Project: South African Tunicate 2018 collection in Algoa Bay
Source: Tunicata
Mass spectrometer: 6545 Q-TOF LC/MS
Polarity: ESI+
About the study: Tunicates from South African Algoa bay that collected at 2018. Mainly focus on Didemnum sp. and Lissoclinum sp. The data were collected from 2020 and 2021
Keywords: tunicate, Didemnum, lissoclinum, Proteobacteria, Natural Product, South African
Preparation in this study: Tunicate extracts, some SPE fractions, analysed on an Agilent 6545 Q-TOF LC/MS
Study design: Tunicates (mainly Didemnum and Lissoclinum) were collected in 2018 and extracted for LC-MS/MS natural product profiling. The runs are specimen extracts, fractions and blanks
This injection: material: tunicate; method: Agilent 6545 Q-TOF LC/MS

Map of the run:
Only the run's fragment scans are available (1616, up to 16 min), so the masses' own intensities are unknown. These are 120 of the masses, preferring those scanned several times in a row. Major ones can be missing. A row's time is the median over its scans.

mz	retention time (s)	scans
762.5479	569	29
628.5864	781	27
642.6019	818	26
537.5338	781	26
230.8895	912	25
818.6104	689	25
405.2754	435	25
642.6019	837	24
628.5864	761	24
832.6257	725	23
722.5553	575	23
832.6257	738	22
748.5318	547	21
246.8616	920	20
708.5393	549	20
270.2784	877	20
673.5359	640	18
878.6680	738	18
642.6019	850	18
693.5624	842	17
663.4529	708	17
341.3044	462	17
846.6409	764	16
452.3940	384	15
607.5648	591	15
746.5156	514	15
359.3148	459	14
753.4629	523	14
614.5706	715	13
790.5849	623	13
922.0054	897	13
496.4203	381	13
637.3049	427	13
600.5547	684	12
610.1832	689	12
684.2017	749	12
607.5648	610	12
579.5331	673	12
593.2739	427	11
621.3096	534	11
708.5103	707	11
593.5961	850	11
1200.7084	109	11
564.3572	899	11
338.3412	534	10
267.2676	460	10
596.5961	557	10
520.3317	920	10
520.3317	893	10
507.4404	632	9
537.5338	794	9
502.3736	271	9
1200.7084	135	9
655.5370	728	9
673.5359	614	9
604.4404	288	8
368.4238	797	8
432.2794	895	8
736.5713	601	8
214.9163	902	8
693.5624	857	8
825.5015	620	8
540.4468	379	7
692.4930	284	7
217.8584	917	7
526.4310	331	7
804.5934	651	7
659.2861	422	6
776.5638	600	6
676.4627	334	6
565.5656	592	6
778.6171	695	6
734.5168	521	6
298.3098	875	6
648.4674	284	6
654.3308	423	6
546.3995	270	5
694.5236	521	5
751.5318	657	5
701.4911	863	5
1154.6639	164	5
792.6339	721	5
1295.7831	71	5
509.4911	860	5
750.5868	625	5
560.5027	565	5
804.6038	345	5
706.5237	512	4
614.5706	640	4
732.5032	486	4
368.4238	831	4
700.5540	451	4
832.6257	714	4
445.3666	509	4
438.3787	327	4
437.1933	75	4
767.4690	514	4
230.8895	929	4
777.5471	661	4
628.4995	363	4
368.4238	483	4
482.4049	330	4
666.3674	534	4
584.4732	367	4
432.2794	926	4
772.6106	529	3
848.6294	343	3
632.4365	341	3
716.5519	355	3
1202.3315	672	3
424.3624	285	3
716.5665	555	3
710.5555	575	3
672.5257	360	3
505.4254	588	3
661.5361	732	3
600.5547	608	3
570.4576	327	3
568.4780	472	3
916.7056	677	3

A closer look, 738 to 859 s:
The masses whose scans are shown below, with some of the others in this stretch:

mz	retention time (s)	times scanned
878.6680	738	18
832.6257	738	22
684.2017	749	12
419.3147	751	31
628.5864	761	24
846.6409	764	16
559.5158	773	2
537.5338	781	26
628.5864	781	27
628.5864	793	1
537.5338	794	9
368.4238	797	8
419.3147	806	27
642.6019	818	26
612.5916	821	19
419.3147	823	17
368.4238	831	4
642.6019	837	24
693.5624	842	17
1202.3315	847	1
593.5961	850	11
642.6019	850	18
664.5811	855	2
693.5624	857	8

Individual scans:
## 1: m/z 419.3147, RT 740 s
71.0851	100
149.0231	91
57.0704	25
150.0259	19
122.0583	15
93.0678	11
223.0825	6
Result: Small ions: 71.0851 C5H11+, 57.0704 C4H9+.

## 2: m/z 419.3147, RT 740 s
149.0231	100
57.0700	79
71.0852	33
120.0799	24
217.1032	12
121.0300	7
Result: Small ions: 120.0799 C8H10N+, 71.0852 C5H11+, 57.0700 C4H9+. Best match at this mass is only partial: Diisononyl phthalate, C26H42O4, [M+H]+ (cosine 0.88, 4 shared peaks).

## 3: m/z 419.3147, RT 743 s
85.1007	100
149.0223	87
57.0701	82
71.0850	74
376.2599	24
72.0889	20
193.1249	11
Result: Small ions: 85.1007 C6H13+, 71.0850 C5H11+, 57.0701 C4H9+.

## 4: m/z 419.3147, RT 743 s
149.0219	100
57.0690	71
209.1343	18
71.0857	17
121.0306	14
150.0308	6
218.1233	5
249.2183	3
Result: Ion formula C26H43O4+; adduct and structure open. This scan alone may not settle the call.

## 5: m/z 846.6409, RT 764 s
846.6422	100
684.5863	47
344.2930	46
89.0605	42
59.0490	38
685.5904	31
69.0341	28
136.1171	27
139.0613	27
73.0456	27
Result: Losses from the precursor: C6H10O5 to 684.5863. Small ions: 89.0605 C4H9O2+, 69.0341 C4H5O+, 59.0490 C3H7O+.

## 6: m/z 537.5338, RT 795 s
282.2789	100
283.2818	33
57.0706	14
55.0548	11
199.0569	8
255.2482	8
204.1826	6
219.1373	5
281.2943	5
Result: Ion formula C34H69N2O2+; adduct and structure open. Confidence 1.00.
Annotated peaks:
55.0548 C4H7+
57.0706 C4H9+
281.2943 C18H37N2+
282.2789 C18H36NO+

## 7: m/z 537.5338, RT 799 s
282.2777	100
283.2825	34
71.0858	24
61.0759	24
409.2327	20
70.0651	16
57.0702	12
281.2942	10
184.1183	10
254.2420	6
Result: Likely formula C34H68N2O2 ([M+H]+, ion C34H69N2O2+). Confidence 0.96.
Annotated peaks:
57.0702 C4H9+
61.0759 C2H9N2+
70.0651 C4H8N+
71.0858 C5H11+
281.2942 C18H37N2+
282.2777 C18H36NO+
Structure candidates for C34H68N2O2 [M+H]+, most likely first:
50% N-[2-(hexadecanoylamino)ethyl]hexadecanamide, CCCCCCCCCCCCCCCC(=O)NCCNC(=O)CCCCCCCCCCCCCCC
50% something else

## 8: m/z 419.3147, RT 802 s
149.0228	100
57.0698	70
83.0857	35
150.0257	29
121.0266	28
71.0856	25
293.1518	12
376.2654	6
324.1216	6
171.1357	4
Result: Likely formula C26H42O4 ([M+H]+, ion C26H43O4+). Confidence 0.97. Likely class: Benzene and substituted derivatives.
Annotated peaks:
57.0698 C4H9+
71.0856 C5H11+
83.0857 C6H11+
149.0228 C8H5O3+

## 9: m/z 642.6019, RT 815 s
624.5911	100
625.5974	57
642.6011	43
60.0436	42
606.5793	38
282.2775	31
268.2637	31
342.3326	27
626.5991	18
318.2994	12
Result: [M+H]+ of Cer 39:0;O4, C39H79NO5. Confidence 0.92.
Annotated peaks:
60.0436 C2H6NO+
268.2637 C17H34NO+
282.2775 C18H36NO+
318.2994 C18H40NO3+
606.5793 C39H76NO3+ (2 H2O lost)
624.5911 C39H78NO4+ (H2O lost)
642.6011 precursor

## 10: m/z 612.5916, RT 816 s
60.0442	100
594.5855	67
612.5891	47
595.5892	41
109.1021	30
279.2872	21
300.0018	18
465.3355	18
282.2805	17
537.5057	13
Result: Likely formula C38H77NO4 ([M+H]+, ion C38H78NO4+). Confidence 0.99. Likely class: Sphingolipids.
Annotated peaks:
60.0442 C2H6NO+
109.1021 C8H13+
282.2805 C18H36NO+
612.5891 precursor

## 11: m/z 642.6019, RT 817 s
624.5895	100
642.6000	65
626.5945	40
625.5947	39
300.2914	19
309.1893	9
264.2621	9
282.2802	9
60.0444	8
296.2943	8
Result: [M+H]+ of Cer 39:0;O4, C39H79NO5. Confidence 0.91.
Annotated peaks:
60.0444 C2H6NO+
282.2802 C18H36NO+
296.2943 C19H38NO+
624.5895 C39H78NO4+ (H2O lost)
642.6000 precursor

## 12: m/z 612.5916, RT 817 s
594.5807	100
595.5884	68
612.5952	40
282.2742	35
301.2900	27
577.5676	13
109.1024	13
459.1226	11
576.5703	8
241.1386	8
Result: Likely formula C38H77NO4 ([M+H]+, ion C38H78NO4+). Confidence 0.90.
Annotated peaks:
301.2900 C22H37+
576.5703 C38H74NO2+ (2 H2O lost)
594.5807 C38H76NO3+ (H2O lost)
612.5952 precursor

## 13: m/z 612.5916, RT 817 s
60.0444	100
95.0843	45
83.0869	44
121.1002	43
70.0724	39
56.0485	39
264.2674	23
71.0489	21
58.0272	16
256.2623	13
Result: [M+H]+ of Cer 38:0;O3, C38H77NO4. Confidence 0.96.
Annotated peaks:
56.0485 C3H6N+
60.0444 C2H6NO+
71.0489 C4H7O+
121.1002 C9H13+
256.2623 C16H34NO+
264.2674 C18H34N+

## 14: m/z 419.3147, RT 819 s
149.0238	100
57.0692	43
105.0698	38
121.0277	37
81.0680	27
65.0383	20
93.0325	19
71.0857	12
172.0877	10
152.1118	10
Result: C26H42O4, [M+H]+: Diisononyl phthalate or an isomer (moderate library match). CC(C)CCCCCCOC(=O)c1ccccc1C(=O)OCCCCCCC(C)C. Compound class: Benzene and substituted derivatives.
Annotated peaks:
57.0692 C4H9+
65.0383 C5H5+
71.0857 C5H11+
93.0325 C6H5O+
121.0277 C7H5O2+
149.0238 C8H5O3+

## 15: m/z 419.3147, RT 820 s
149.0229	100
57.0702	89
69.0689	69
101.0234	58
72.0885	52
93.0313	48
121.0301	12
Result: Likely formula C26H42O4 ([M+H]+, ion C26H43O4+). Confidence 0.95. Likely class: Benzene and substituted derivatives.
Annotated peaks:
57.0702 C4H9+
69.0689 C5H9+
101.0234 C4H5O3+
149.0229 C8H5O3+
Structure candidates for C26H42O4 [M+H]+, most likely first:
26% Diisononyl phthalate, CC(C)CCCCCCOC(=O)c1ccccc1C(=O)OCCCCCCC(C)C
6% Octyl decyl phthalate, CCCCCCCCCCOC(=O)c1ccccc1C(=O)OCCCCCCCC
5% Bis(3,5,5-trimethylhexyl) phthalate, CC(CCOC(=O)c1ccccc1C(=O)OCCC(C)CC(C)(C)C)CC(C)(C)C
4% Dinonyl phthalate, CCCCCCCCCOC(=O)c1ccccc1C(=O)OCCCCCCCCC
59% something else

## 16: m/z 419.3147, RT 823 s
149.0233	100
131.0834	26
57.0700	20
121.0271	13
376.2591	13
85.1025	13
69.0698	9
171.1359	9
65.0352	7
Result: Ion formula C26H43O4+; adduct and structure open. Confidence 0.99. Likely class: Benzene and substituted derivatives.
Annotated peaks:
57.0700 C4H9+
69.0698 C5H9+
149.0233 C8H5O3+
376.2591 C23H36O4+•
Structure candidates for C26H42O4 [M+H]+, most likely first:
10% Octyl decyl phthalate, CCCCCCCCCCOC(=O)c1ccccc1C(=O)OCCCCCCCC
6% 2-octadecoxycarbonylbenzoic acid, CCCCCCCCCCCCCCCCCCOC(=O)c1ccccc1C(=O)O
6% Diisononyl phthalate, CC(C)CCCCCCOC(=O)c1ccccc1C(=O)OCCCCCCC(C)C
5% Dinonyl phthalate, CCCCCCCCCOC(=O)c1ccccc1C(=O)OCCCCCCCCC
3% 1-O-heptyl 2-O-undecyl benzene-1,2-dicarboxylate, CCCCCCCCCCCOC(=O)c1ccccc1C(=O)OCCCCCCC
70% something else

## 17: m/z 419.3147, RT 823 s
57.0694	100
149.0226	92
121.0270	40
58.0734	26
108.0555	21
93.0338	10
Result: Tentatively Diisononyl phthalate, CC(C)CCCCCCOC(=O)c1ccccc1C(=O)OCCCCCCC(C)C or a related isomer (C26H42O4, [M+H]+). Confidence 0.58. Likely class: Benzene and substituted derivatives.
Annotated peaks:
57.0694 C4H9+
93.0338 C6H5O+
149.0226 C8H5O3+

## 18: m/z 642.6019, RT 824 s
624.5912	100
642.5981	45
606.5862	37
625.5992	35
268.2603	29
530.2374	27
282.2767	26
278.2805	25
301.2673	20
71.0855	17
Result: Probably Cer 39:0;O4, C39H79NO5, as [M+H]+.

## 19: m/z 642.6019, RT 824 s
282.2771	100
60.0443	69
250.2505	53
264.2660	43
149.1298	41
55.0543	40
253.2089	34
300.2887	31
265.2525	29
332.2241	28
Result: Best ion formula, uncertain: C39H80NO5+.

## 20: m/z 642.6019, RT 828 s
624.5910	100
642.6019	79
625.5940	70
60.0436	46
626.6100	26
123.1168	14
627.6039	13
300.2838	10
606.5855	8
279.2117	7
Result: [M+H]+ of Cer 39:0;O4, C39H79NO5. Confidence 0.91.
Annotated peaks:
60.0436 C2H6NO+
123.1168 C9H15+
624.5910 C39H78NO4+ (H2O lost)
642.6019 precursor

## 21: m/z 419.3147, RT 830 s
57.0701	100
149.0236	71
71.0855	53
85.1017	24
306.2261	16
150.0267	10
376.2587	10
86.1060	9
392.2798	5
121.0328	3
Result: Diisononyl phthalate, C26H42O4, [M+H]+, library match (level 2). SMILES CC(C)CCCCCCOC(=O)c1ccccc1C(=O)OCCCCCCC(C)C Alternative with the same formula: Maxacalcitol (C=C1C(=CC=C2CCCC3(C)C2CCC3C(C)OCCC(C)(C)O)CC(O)CC1O). Class: Benzene and substituted derivatives.
Annotated peaks:
57.0701 C4H9+
71.0855 C5H11+
85.1017 C6H13+
149.0236 C8H5O3+

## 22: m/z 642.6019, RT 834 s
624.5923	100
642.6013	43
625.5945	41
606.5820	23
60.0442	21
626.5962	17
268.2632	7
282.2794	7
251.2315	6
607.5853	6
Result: [M+H]+ of Cer 39:0;O4, C39H79NO5. Confidence 0.93.
Annotated peaks:
60.0442 C2H6NO+
268.2632 C17H34NO+
282.2794 C18H36NO+
606.5820 C39H76NO3+ (2 H2O lost)
624.5923 C39H78NO4+ (H2O lost)
642.6013 precursor

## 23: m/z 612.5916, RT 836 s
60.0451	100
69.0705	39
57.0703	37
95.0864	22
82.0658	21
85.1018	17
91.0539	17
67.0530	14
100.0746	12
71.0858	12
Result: [M+H]+ of Cer 38:0;O3, C38H77NO4. Confidence 0.92.
Annotated peaks:
57.0703 C4H9+
60.0451 C2H6NO+
69.0705 C5H9+
71.0858 C5H11+
82.0658 C5H8N+
85.1018 C6H13+
91.0539 C7H7+
95.0864 C7H11+

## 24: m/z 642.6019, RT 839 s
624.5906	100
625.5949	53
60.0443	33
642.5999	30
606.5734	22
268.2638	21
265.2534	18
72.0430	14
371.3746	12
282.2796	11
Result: [M+H]+ of Cer 39:0;O4, C39H79NO5. Confidence 0.92.
Annotated peaks:
60.0443 C2H6NO+
265.2534 C18H33O+
268.2638 C17H34NO+
282.2796 C18H36NO+
624.5906 C39H78NO4+ (H2O lost)
642.5999 precursor

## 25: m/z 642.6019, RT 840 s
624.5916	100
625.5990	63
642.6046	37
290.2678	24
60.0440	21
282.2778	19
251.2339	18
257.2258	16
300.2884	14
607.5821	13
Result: [M+H]+ of Cer 39:0;O4, C39H79NO5. Confidence 0.90.
Annotated peaks:
60.0440 C2H6NO+
257.2258 C19H29+
282.2778 C18H36NO+
290.2678 C16H36NO3+
300.2884 C18H38NO2+
624.5916 C39H78NO4+ (H2O lost)
642.6046 precursor

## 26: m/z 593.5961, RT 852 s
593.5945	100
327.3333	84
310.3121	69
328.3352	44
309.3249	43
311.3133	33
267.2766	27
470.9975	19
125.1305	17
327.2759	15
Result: Best ion formula, uncertain: C38H77N2O2+. This scan alone may not settle the call.

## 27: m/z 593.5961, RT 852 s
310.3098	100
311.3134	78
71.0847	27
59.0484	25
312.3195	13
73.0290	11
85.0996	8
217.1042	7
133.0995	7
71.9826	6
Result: Tentatively CCCCCCCCCCCCCCCCCC(=O)NCCNC(=O)CCCCCCCCCCCCCCCCC or a related isomer (C38H76N2O2, [M+H]+). This scan alone may not settle the call. Confidence 0.60.
Annotated peaks:
59.0484 C3H7O+
71.0847 C5H11+
73.0290 C3H5O2+
310.3098 C20H40NO+

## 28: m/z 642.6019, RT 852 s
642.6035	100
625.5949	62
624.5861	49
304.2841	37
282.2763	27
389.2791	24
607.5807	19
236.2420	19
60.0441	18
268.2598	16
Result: Best ion formula, uncertain: C39H80NO5+.

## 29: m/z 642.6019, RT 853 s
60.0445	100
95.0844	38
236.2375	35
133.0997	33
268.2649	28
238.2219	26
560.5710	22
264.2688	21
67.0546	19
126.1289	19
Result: Probably Cer 39:0;O4, C39H79NO5, as [M+H]+.

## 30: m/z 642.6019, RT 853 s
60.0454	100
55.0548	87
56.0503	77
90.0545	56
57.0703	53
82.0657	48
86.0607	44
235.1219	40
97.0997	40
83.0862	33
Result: Best ion formula, uncertain: C39H80NO5+. Confidence 0.85.
Annotated peaks:
55.0548 C4H7+
57.0703 C4H9+
83.0862 C6H11+

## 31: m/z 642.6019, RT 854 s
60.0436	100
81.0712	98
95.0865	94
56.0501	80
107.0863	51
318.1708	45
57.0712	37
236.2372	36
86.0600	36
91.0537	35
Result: Best ion formula, uncertain: C39H80NO5+.

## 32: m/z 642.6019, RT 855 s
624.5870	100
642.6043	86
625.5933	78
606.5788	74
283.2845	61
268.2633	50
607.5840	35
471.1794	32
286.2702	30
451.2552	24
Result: Best ion formula, uncertain: C39H80NO5+.

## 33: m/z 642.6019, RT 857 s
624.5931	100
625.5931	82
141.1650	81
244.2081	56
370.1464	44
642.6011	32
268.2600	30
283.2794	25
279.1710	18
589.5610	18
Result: Likely formula C39H79NO5 ([M+H]+, ion C39H80NO5+).

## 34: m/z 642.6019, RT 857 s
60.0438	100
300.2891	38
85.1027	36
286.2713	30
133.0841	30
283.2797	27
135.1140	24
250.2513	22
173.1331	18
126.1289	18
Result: Probably Cer 39:0;O4, C39H79NO5, as [M+H]+.

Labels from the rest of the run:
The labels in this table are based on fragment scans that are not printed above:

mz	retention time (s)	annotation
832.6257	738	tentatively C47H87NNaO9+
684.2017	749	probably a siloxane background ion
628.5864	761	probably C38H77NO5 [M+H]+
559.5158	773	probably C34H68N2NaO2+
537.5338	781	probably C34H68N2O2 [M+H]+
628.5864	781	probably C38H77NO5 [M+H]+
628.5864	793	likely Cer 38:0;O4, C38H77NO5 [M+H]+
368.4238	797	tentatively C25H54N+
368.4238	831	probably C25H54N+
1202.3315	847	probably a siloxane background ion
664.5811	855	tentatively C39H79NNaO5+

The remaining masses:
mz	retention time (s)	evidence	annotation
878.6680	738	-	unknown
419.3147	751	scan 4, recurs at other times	probably C26H43O4+ (perhaps background, or a peak's tail)
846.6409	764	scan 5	unknown
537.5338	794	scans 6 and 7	probably C34H68N2O2 [M+H]+
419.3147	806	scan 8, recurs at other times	probably C26H42O4 [M+H]+ (perhaps background, or a peak's tail)
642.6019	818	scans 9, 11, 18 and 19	Cer 39:0;O4, C39H79NO5 [M+H]+
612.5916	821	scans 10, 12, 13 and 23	Cer 38:0;O3, C38H77NO4 [M+H]+
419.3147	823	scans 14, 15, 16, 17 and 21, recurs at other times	putatively Diisononyl phthalate or an isomer, C26H42O4 [M+H]+, usually a lab contaminant (perhaps background, or a peak's tail)
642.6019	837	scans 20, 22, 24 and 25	Cer 39:0;O4, C39H79NO5 [M+H]+
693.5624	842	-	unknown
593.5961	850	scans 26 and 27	tentatively CCCCCCCCCCCCCCCCCC(=O)NCCNC(=O)CCCCCCCCCCCCCCCCC or an isomer, C38H76N2O2 [M+H]+, usually a lab contaminant
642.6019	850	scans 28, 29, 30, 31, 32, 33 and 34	likely Cer 39:0;O4, C39H79NO5 [M+H]+
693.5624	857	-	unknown